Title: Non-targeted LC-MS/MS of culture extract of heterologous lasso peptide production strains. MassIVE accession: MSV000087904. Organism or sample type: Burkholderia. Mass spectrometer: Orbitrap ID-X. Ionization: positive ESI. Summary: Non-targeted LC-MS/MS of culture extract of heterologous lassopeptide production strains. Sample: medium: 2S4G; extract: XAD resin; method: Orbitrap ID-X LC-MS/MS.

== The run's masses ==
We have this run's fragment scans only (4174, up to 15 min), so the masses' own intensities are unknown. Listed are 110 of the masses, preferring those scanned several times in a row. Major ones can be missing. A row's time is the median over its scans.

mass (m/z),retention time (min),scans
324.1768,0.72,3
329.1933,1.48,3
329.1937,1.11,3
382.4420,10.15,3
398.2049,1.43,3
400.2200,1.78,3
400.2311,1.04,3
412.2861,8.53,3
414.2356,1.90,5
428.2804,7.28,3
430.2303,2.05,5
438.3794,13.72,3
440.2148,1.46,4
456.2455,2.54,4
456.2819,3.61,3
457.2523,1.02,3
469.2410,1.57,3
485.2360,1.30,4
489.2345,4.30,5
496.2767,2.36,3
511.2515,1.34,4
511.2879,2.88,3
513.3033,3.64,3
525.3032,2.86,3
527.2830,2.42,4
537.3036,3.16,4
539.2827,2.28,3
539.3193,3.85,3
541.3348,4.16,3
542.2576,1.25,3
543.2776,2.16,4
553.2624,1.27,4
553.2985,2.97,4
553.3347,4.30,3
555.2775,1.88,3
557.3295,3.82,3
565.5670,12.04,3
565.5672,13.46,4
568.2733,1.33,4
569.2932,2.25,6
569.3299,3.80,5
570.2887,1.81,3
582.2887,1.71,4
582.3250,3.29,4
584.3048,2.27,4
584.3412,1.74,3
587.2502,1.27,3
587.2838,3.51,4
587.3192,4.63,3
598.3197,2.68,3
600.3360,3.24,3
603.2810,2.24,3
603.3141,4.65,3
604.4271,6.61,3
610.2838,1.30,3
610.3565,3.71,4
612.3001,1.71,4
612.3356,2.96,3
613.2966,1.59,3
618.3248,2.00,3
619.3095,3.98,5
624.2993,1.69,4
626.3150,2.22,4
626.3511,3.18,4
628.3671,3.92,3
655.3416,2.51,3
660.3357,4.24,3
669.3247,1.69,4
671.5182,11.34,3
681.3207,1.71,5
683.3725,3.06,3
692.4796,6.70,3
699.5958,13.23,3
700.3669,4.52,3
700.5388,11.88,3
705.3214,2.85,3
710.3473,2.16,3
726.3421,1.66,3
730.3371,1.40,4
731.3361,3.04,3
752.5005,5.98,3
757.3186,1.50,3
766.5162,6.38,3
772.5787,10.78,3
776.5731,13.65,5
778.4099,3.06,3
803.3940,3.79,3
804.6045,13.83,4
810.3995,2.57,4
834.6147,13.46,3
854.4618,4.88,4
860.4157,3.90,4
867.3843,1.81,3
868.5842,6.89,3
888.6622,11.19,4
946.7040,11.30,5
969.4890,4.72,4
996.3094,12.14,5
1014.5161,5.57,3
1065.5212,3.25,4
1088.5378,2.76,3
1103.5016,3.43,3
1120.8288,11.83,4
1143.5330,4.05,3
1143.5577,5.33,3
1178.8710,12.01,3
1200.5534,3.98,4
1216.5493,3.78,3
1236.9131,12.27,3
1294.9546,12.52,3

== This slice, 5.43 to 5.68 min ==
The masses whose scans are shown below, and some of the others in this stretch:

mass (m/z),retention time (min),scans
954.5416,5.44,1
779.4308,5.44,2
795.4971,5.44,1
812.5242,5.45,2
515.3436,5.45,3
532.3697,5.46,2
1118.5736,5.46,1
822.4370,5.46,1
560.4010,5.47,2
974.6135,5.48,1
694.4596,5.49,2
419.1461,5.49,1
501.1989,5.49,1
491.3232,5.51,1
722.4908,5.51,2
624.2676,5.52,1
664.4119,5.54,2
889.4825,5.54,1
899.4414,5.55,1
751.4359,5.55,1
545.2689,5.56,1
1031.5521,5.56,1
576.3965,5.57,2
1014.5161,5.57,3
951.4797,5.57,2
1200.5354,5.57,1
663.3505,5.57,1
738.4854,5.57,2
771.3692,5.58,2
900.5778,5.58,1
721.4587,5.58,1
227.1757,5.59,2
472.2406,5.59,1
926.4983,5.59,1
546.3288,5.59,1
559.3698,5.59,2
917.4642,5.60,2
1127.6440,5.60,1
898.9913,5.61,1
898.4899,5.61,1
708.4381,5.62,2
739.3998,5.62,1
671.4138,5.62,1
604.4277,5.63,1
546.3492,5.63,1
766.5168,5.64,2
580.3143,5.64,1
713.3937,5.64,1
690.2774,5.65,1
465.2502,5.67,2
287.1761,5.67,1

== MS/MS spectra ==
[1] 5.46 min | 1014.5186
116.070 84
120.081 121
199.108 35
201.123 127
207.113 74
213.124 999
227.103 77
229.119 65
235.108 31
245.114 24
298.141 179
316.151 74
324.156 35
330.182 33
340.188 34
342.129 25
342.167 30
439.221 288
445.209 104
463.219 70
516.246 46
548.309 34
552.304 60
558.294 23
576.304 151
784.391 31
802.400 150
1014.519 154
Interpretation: By mass alone: 120.081 C8H10N+, 116.070 C5H10NO2+.

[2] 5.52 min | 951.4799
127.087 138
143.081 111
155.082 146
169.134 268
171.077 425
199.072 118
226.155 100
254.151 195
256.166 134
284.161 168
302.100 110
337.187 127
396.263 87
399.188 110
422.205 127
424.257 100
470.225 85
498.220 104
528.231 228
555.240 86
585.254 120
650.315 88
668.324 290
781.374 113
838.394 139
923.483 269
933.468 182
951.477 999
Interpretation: Tentative composition C52H64N8NaO8+. This ion alone may not settle the call. Confidence 0.63.
Peaks:
- 951.477 C52H64N8NaO8+ (precursor)
- 933.468 C52H62N8NaO7+ loss of H2O
- 923.483 C51H64N8NaO7+ loss of CO
- 396.263 C22H35N3NaO2+
- 256.166 C12H22N3O3+
- 254.151 C12H20N3O3+
- 226.155 C11H20N3O2+
- 199.072 C8H11N2O4+
- 171.077 C7H11N2O3+
- 169.134 C9H17N2O+
- 143.081 C6H11N2O2+

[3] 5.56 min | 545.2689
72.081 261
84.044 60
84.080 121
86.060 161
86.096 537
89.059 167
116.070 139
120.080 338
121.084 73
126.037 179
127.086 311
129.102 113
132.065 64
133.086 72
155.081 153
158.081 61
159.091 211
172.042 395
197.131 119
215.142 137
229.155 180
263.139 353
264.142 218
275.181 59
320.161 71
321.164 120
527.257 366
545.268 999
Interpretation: Neutral losses: H2O to 527.257. Tentative formulas, best first: C29H41N2O6S+ 0.78. Under C29H41N2O6S+: fragment formulas: 527.257 C29H39N2O5S+, 321.164 C17H25N2O2S+, 275.181 C21H23+, 264.142 C15H22NOS+, 263.139 C14H19N2O3+, 229.155 C11H21N2O3+, 215.142 C15H19O+, 172.042 C7H10NO2S+, 159.091 C10H11N2+, 158.081 C7H12NO3+, 132.065 C5H10NO3+, 129.102 C6H13N2O+, 126.037 C6H8NS+, 120.080 C8H10N+, 116.070 C5H10NO2+, 86.096 C5H12N+, 86.060 C4H8NO+, 84.080 C5H10N+, 84.044 C4H6NO+, 72.081 C4H10N+.

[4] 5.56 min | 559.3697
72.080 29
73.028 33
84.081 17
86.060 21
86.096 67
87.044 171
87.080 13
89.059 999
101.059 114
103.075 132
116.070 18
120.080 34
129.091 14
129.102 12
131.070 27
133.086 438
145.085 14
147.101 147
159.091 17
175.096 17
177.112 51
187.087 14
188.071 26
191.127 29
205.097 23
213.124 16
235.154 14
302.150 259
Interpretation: Tentative composition C26H55O12+. Confidence 0.85. Likely class: Organooxygen compounds.
Peaks:
- 302.150 C18H22O4+•
- 177.112 C8H17O4+
- 147.101 C7H15O3+
- 133.086 C6H13O3+
- 103.075 C5H11O2+
- 101.059 C5H9O2+
- 89.059 C4H9O2+
- 87.044 C4H7O2+

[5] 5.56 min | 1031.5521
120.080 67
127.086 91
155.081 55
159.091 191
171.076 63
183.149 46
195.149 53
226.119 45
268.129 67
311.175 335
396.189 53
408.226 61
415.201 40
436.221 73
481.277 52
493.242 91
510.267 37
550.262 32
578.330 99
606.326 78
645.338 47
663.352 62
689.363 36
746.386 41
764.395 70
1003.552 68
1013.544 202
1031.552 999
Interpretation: Neutral losses: H2O to 1013.544. By mass alone: 171.076 C7H11N2O3+, 159.091 C10H11N2+, 120.080 C8H10N+. Possible markers: 159.091 (tryptophan immonium), 120.080 (phenylalanine immonium).

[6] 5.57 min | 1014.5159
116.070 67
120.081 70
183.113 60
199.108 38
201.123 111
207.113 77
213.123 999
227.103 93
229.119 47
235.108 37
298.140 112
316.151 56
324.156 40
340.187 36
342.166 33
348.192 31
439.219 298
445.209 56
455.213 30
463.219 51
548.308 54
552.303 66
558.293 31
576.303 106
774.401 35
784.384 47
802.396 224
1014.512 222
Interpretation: By mass alone: 120.081 C8H10N+, 116.070 C5H10NO2+.

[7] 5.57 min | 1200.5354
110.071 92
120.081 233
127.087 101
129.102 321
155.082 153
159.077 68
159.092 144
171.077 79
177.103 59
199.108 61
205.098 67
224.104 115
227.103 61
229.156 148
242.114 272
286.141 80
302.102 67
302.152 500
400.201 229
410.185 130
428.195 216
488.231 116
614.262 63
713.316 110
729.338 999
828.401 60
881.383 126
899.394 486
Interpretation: By mass alone: 171.077 C7H11N2O3+, 159.092 C10H11N2+, 159.077 C6H11N2O3+, 129.102 C6H13N2O+, 120.081 C8H10N+, 110.071 C5H8N3+. Possible markers: 120.081 (phenylalanine immonium).

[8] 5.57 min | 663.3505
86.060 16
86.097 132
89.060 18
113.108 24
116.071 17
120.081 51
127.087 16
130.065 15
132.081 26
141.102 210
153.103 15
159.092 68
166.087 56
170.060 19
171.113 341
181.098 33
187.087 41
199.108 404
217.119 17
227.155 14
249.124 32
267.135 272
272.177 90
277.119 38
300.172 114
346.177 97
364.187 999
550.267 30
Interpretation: Tentative composition C35H47N6O7+. Confidence 0.51.
Peaks:
- 364.187 C18H26N3O5+
- 346.177 C18H24N3O4+
- 300.172 C17H22N3O2+
- 272.177 C16H22N3O+
- 199.108 C9H15N2O3+
- 187.087 C11H11N2O+
- 171.113 C8H15N2O2+
- 166.087 C9H12NO2+
- 159.092 C10H11N2+
- 141.102 C7H13N2O+
- 120.081 C8H10N+
- 86.097 C5H12N+

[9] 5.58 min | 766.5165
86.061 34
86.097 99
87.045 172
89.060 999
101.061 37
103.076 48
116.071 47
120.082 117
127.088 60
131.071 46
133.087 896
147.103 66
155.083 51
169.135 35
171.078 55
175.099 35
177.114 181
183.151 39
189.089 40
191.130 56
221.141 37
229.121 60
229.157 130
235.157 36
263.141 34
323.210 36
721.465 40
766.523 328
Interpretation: Ion C35H76NO16+, likely [M+NH4]+ of C35H72O16; structure open. Confidence 0.81. Likely class: Organooxygen compounds. This scan alone may not settle the call.
Peaks:
- 766.523 C35H76NO16+ (precursor)
- 147.103 C7H15O3+
- 133.087 C6H13O3+
- 131.071 C6H11O3+
- 103.076 C5H11O2+
- 89.060 C4H9O2+
- 87.045 C4H7O2+

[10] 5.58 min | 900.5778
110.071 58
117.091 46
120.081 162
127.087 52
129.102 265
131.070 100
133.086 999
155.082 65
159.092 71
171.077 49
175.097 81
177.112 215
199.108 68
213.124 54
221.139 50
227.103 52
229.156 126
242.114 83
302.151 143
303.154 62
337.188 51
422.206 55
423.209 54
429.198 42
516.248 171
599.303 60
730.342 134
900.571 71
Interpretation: By mass alone: 159.092 C10H11N2+, 133.086 C6H13O3+, 131.070 C6H11O3+, 129.102 C6H13N2O+, 120.081 C8H10N+, 110.071 C5H8N3+. Possible markers: 133.086 (polyethylene glycol unit), 120.081 (phenylalanine immonium).

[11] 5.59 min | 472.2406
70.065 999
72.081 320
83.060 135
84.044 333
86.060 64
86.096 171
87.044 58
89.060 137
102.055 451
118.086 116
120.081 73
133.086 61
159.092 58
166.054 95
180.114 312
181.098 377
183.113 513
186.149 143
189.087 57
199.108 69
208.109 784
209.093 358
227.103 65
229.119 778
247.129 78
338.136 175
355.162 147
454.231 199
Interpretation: Ion C20H34N5O8+, likely [M+H]+ of C20H33N5O8; structure open. Confidence 0.97.
Peaks:
- 454.231 C20H32N5O7+ loss of H2O
- 355.162 C15H23N4O6+
- 338.136 C15H20N3O6+
- 247.129 C10H19N2O5+
- 229.119 C10H17N2O4+
- 227.103 C10H15N2O4+
- 209.093 C10H13N2O3+
- 208.109 C10H14N3O2+
- 199.108 C9H15N2O3+
- 189.087 C7H13N2O4+
- 186.149 C10H20NO2+
- 183.113 C9H15N2O2+
- 181.098 C9H13N2O2+
- 180.114 C9H14N3O+
- 159.092 C10H11N2+
- 133.086 C6H13O3+
- 120.081 C8H10N+
- 118.086 C5H12NO2+
- 102.055 C4H8NO2+
- 89.060 C4H9O2+
- 87.044 C4H7O2+
- 86.096 C5H12N+
- 86.060 C4H8NO+
- 84.044 C4H6NO+
- 83.060 C4H7N2+
- 72.081 C4H10N+
- 70.065 C4H8N+
Possible structures for C20H33N5O8 [M+H]+ (probability):
- CC(C)C(NC(=O)C(CCC(=O)O)NC(=O)C1CCCN1C(=O)C(N)CCC(N)=O)C(=O)O (in silico): 12%
- not listed: 88%

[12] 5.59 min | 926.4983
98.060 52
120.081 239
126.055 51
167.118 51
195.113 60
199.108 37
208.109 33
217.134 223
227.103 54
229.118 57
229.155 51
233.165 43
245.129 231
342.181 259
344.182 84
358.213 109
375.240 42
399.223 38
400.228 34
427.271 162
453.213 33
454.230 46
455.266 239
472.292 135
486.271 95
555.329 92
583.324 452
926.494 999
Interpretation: Ion C45H68N9O12+, likely [M+H]+ of C45H67N9O12; structure open. Confidence 0.77.
Peaks:
- 926.494 C45H68N9O12+ (precursor)
- 375.240 C20H31N4O3+
- 358.213 C20H28N3O3+
- 342.181 C19H24N3O3+
- 245.129 C14H17N2O2+
- 233.165 C14H21N2O+
- 229.155 C11H21N2O3+
- 229.118 C10H17N2O4+
- 227.103 C10H15N2O4+
- 217.134 C13H17N2O+
- 208.109 C10H14N3O2+
- 199.108 C9H15N2O3+
- 195.113 C10H15N2O2+
- 167.118 C9H15N2O+
- 126.055 C6H8NO2+
- 120.081 C8H10N+
- 98.060 C5H8NO+

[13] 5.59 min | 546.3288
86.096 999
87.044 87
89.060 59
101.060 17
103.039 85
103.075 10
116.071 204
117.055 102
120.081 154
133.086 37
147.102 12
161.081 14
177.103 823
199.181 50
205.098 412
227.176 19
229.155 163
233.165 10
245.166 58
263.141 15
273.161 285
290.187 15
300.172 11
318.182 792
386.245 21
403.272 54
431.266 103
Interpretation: Ion C28H44N5O6+, likely [M+H]+ of C28H43N5O6; structure open. Confidence 1.00. Likely class: Polypeptides.
Peaks:
- 431.266 C23H35N4O4+
- 318.182 C17H24N3O3+
- 273.161 C16H21N2O2+
- 245.166 C15H21N2O+
- 229.155 C11H21N2O3+
- 205.098 C11H13N2O2+
- 199.181 C11H23N2O+
- 177.103 C10H13N2O+
- 120.081 C8H10N+
- 117.055 C5H9O3+
- 116.071 C5H10NO2+
- 103.039 C4H7O3+
- 87.044 C4H7O2+
- 86.096 C5H12N+

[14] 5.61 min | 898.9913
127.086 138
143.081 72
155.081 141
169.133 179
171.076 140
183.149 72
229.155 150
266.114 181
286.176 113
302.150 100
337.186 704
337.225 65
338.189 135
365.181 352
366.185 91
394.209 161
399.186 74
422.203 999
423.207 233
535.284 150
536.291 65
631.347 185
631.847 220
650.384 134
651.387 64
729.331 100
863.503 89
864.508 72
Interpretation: By mass alone: 171.076 C7H11N2O3+, 143.081 C6H11N2O2+.

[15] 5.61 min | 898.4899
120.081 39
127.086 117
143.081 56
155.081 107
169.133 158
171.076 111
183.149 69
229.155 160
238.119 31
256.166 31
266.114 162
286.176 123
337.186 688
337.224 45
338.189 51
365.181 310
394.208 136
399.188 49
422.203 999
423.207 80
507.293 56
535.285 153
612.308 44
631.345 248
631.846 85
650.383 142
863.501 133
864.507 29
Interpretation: By mass alone: 171.076 C7H11N2O3+, 169.133 C9H17N2O+, 143.081 C6H11N2O2+.

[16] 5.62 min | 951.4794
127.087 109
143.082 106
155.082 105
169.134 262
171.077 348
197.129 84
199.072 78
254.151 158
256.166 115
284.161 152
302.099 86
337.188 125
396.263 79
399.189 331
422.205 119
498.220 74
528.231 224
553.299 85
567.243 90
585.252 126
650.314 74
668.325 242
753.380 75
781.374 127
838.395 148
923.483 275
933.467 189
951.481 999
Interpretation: Neutral losses: H2O to 933.467, CO to 923.483. By mass alone: 171.077 C7H11N2O3+, 169.134 C9H17N2O+, 143.082 C6H11N2O2+.

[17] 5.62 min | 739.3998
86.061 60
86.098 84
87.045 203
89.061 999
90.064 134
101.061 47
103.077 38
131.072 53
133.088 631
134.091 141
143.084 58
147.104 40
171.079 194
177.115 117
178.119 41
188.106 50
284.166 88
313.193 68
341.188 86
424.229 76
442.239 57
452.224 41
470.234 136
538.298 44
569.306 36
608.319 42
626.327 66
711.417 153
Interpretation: Tentative composition C36H56N6NaO9+. This ion alone may not settle the call.

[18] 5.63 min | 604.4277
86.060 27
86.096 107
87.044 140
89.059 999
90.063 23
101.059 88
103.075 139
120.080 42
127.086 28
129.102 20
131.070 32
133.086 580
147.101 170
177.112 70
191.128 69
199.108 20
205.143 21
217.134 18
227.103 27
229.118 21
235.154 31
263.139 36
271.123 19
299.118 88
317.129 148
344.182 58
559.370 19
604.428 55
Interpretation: Ion C28H62NO12+, likely [M+NH4]+ of C28H58O12; structure open. Confidence 0.86. Likely class: Organooxygen compounds.
Peaks:
- 604.428 C28H62NO12+ (precursor)
- 191.128 C9H19O4+
- 177.112 C8H17O4+
- 147.101 C7H15O3+
- 133.086 C6H13O3+
- 103.075 C5H11O2+
- 101.059 C5H9O2+
- 89.059 C4H9O2+
- 87.044 C4H7O2+

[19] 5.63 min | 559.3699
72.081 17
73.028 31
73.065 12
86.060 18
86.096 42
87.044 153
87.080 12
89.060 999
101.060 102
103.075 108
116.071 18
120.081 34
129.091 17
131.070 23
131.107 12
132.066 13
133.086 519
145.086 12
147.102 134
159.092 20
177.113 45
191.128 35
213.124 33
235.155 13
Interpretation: Tentative composition C26H55O12+. Confidence 0.85. Likely class: Organooxygen compounds.
Peaks:
- 177.113 C8H17O4+
- 147.102 C7H15O3+
- 133.086 C6H13O3+
- 103.075 C5H11O2+
- 101.060 C5H9O2+
- 89.060 C4H9O2+
- 87.044 C4H7O2+

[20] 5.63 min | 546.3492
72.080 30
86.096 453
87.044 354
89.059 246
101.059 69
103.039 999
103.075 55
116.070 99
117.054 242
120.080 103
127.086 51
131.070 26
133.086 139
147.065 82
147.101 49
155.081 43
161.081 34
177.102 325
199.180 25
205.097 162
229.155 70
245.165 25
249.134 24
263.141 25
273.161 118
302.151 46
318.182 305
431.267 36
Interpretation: Ion formula C24H52NO12+; adduct and structure open. Confidence 1.00. Likely class: Carboxylic acids and derivatives.
Peaks:
- 147.101 C7H15O3+
- 147.065 C6H11O4+
- 133.086 C6H13O3+
- 117.054 C5H9O3+
- 103.075 C5H11O2+
- 103.039 C4H7O3+
- 101.059 C5H9O2+
- 89.059 C4H9O2+
- 87.044 C4H7O2+

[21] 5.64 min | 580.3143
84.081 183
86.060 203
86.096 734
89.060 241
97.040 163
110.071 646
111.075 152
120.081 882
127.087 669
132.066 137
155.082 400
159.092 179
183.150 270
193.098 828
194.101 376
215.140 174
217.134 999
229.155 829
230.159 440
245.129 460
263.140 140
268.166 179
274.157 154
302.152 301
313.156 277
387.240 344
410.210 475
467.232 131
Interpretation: Ion C31H42N5O6+, likely [M+H]+ of C31H41N5O6; structure open. Confidence 0.96. Likely class: Polypeptides.
Peaks:
- 410.210 C28H28NO2+
- 387.240 C21H31N4O3+
- 313.156 C18H21N2O3+
- 274.157 C17H22O3+•
- 268.166 C13H22N3O3+
- 263.140 C14H19N2O3+
- 245.129 C14H17N2O2+
- 229.155 C11H21N2O3+
- 217.134 C13H17N2O+
- 215.140 C10H19N2O3+
- 193.098 C10H13N2O2+
- 183.150 C10H19N2O+
- 159.092 C10H11N2+
- 132.066 C5H10NO3+
- 120.081 C8H10N+
- 110.071 C5H8N3+
- 97.040 C4H5N2O+
- 86.096 C5H12N+
- 86.060 C4H8NO+
- 84.081 C5H10N+

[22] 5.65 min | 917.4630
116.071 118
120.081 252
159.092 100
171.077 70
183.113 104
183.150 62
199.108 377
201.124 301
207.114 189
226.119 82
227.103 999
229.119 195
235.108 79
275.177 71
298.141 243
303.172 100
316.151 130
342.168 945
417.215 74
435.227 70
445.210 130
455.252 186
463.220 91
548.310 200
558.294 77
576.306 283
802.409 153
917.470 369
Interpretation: Ion C43H65N8O14+, likely [M+H]+ of C43H64N8O14; structure open. Confidence 0.94. Likely class: Polypeptides.
Peaks:
- 917.470 C43H65N8O14+ (precursor)
- 576.306 C33H42N3O6+
- 417.215 C22H25N8O+
- 303.172 C17H23N2O3+
- 275.177 C16H23N2O2+
- 235.108 C12H15N2O3+
- 226.119 C10H16N3O3+
- 207.114 C11H15N2O2+
- 201.124 C9H17N2O3+
- 199.108 C9H15N2O3+
- 183.150 C10H19N2O+
- 183.113 C9H15N2O2+
- 171.077 C7H11N2O3+
- 159.092 C10H11N2+
- 120.081 C8H10N+
- 116.071 C5H10NO2+

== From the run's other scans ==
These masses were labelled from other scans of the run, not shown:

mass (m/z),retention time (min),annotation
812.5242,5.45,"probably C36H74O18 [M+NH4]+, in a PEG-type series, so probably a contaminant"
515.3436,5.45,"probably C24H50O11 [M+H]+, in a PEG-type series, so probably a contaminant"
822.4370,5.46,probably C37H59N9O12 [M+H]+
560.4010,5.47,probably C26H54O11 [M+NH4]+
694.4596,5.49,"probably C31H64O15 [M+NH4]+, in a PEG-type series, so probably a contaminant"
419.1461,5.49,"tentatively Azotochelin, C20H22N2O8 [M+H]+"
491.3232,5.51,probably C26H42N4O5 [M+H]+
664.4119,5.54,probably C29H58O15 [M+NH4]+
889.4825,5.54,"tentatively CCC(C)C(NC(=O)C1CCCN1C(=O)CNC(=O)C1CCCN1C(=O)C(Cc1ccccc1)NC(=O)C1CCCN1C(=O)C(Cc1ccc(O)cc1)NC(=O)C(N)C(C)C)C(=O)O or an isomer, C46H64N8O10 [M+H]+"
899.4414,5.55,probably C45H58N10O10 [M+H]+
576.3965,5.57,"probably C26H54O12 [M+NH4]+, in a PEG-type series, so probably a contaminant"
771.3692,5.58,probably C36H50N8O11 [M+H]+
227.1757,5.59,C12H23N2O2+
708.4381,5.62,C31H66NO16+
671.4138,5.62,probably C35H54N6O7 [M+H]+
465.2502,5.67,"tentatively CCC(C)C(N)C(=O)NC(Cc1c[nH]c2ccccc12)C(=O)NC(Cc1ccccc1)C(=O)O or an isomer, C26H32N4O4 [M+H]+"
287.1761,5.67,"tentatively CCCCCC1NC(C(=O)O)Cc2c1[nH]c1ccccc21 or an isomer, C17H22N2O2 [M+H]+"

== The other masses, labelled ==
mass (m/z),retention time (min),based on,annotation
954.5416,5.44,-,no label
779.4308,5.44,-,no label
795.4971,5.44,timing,"probably [M+H]+ of the molecule that gives 812.5242 (C36H74O18), in a PEG-type series, so probably a contaminant"
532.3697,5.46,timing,"probably [M+NH4]+ of the molecule that gives 515.3436 (C24H50O11), in a PEG-type series, so probably a contaminant"
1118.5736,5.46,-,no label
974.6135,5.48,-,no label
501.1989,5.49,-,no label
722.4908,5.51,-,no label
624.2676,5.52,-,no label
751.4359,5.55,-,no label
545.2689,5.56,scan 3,no label
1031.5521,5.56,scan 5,no label
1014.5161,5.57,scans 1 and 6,no label
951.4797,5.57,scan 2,tentatively C52H64N8NaO8+
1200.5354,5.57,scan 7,no label
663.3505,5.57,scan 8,tentatively C35H47N6O7+
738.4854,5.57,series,"likely an ethoxylated polymer, in a series with steps of C2H4O"
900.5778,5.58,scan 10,no label
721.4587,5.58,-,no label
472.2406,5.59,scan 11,probably C20H33N5O8 [M+H]+
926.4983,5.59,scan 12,probably C45H67N9O12 [M+H]+
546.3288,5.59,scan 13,probably C28H43N5O6 [M+H]+
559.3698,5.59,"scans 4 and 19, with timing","probably [M+H]+ of the molecule that gives 576.3965 (C26H54O12), in a PEG-type series, so probably a contaminant"
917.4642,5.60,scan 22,probably C43H64N8O14 [M+H]+
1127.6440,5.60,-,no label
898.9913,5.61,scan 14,no label
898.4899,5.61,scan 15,no label
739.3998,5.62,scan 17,tentatively C36H56N6NaO9+
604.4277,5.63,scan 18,probably C28H58O12 [M+NH4]+
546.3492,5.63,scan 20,C24H52NO12+
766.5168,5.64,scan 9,probably C35H72O16 [M+NH4]+
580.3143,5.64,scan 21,probably C31H41N5O6 [M+H]+
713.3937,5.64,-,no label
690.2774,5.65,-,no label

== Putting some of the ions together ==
- At 5.45 min, 2 masses probably come from one molecule, C36H74O18, in a PEG-type series, so probably a contaminant: 812.5242 [M+NH4]+ and 795.4971 [M+H]+.
- At 5.45 min, 2 masses probably come from one molecule, C24H50O11, in a PEG-type series, so probably a contaminant: 515.3436 [M+H]+ and 532.3697 [M+NH4]+.
- At 5.57 min, 2 masses probably come from one molecule, C26H54O12, in a PEG-type series, so probably a contaminant: 576.3965 [M+NH4]+ and 559.3698 [M+H]+.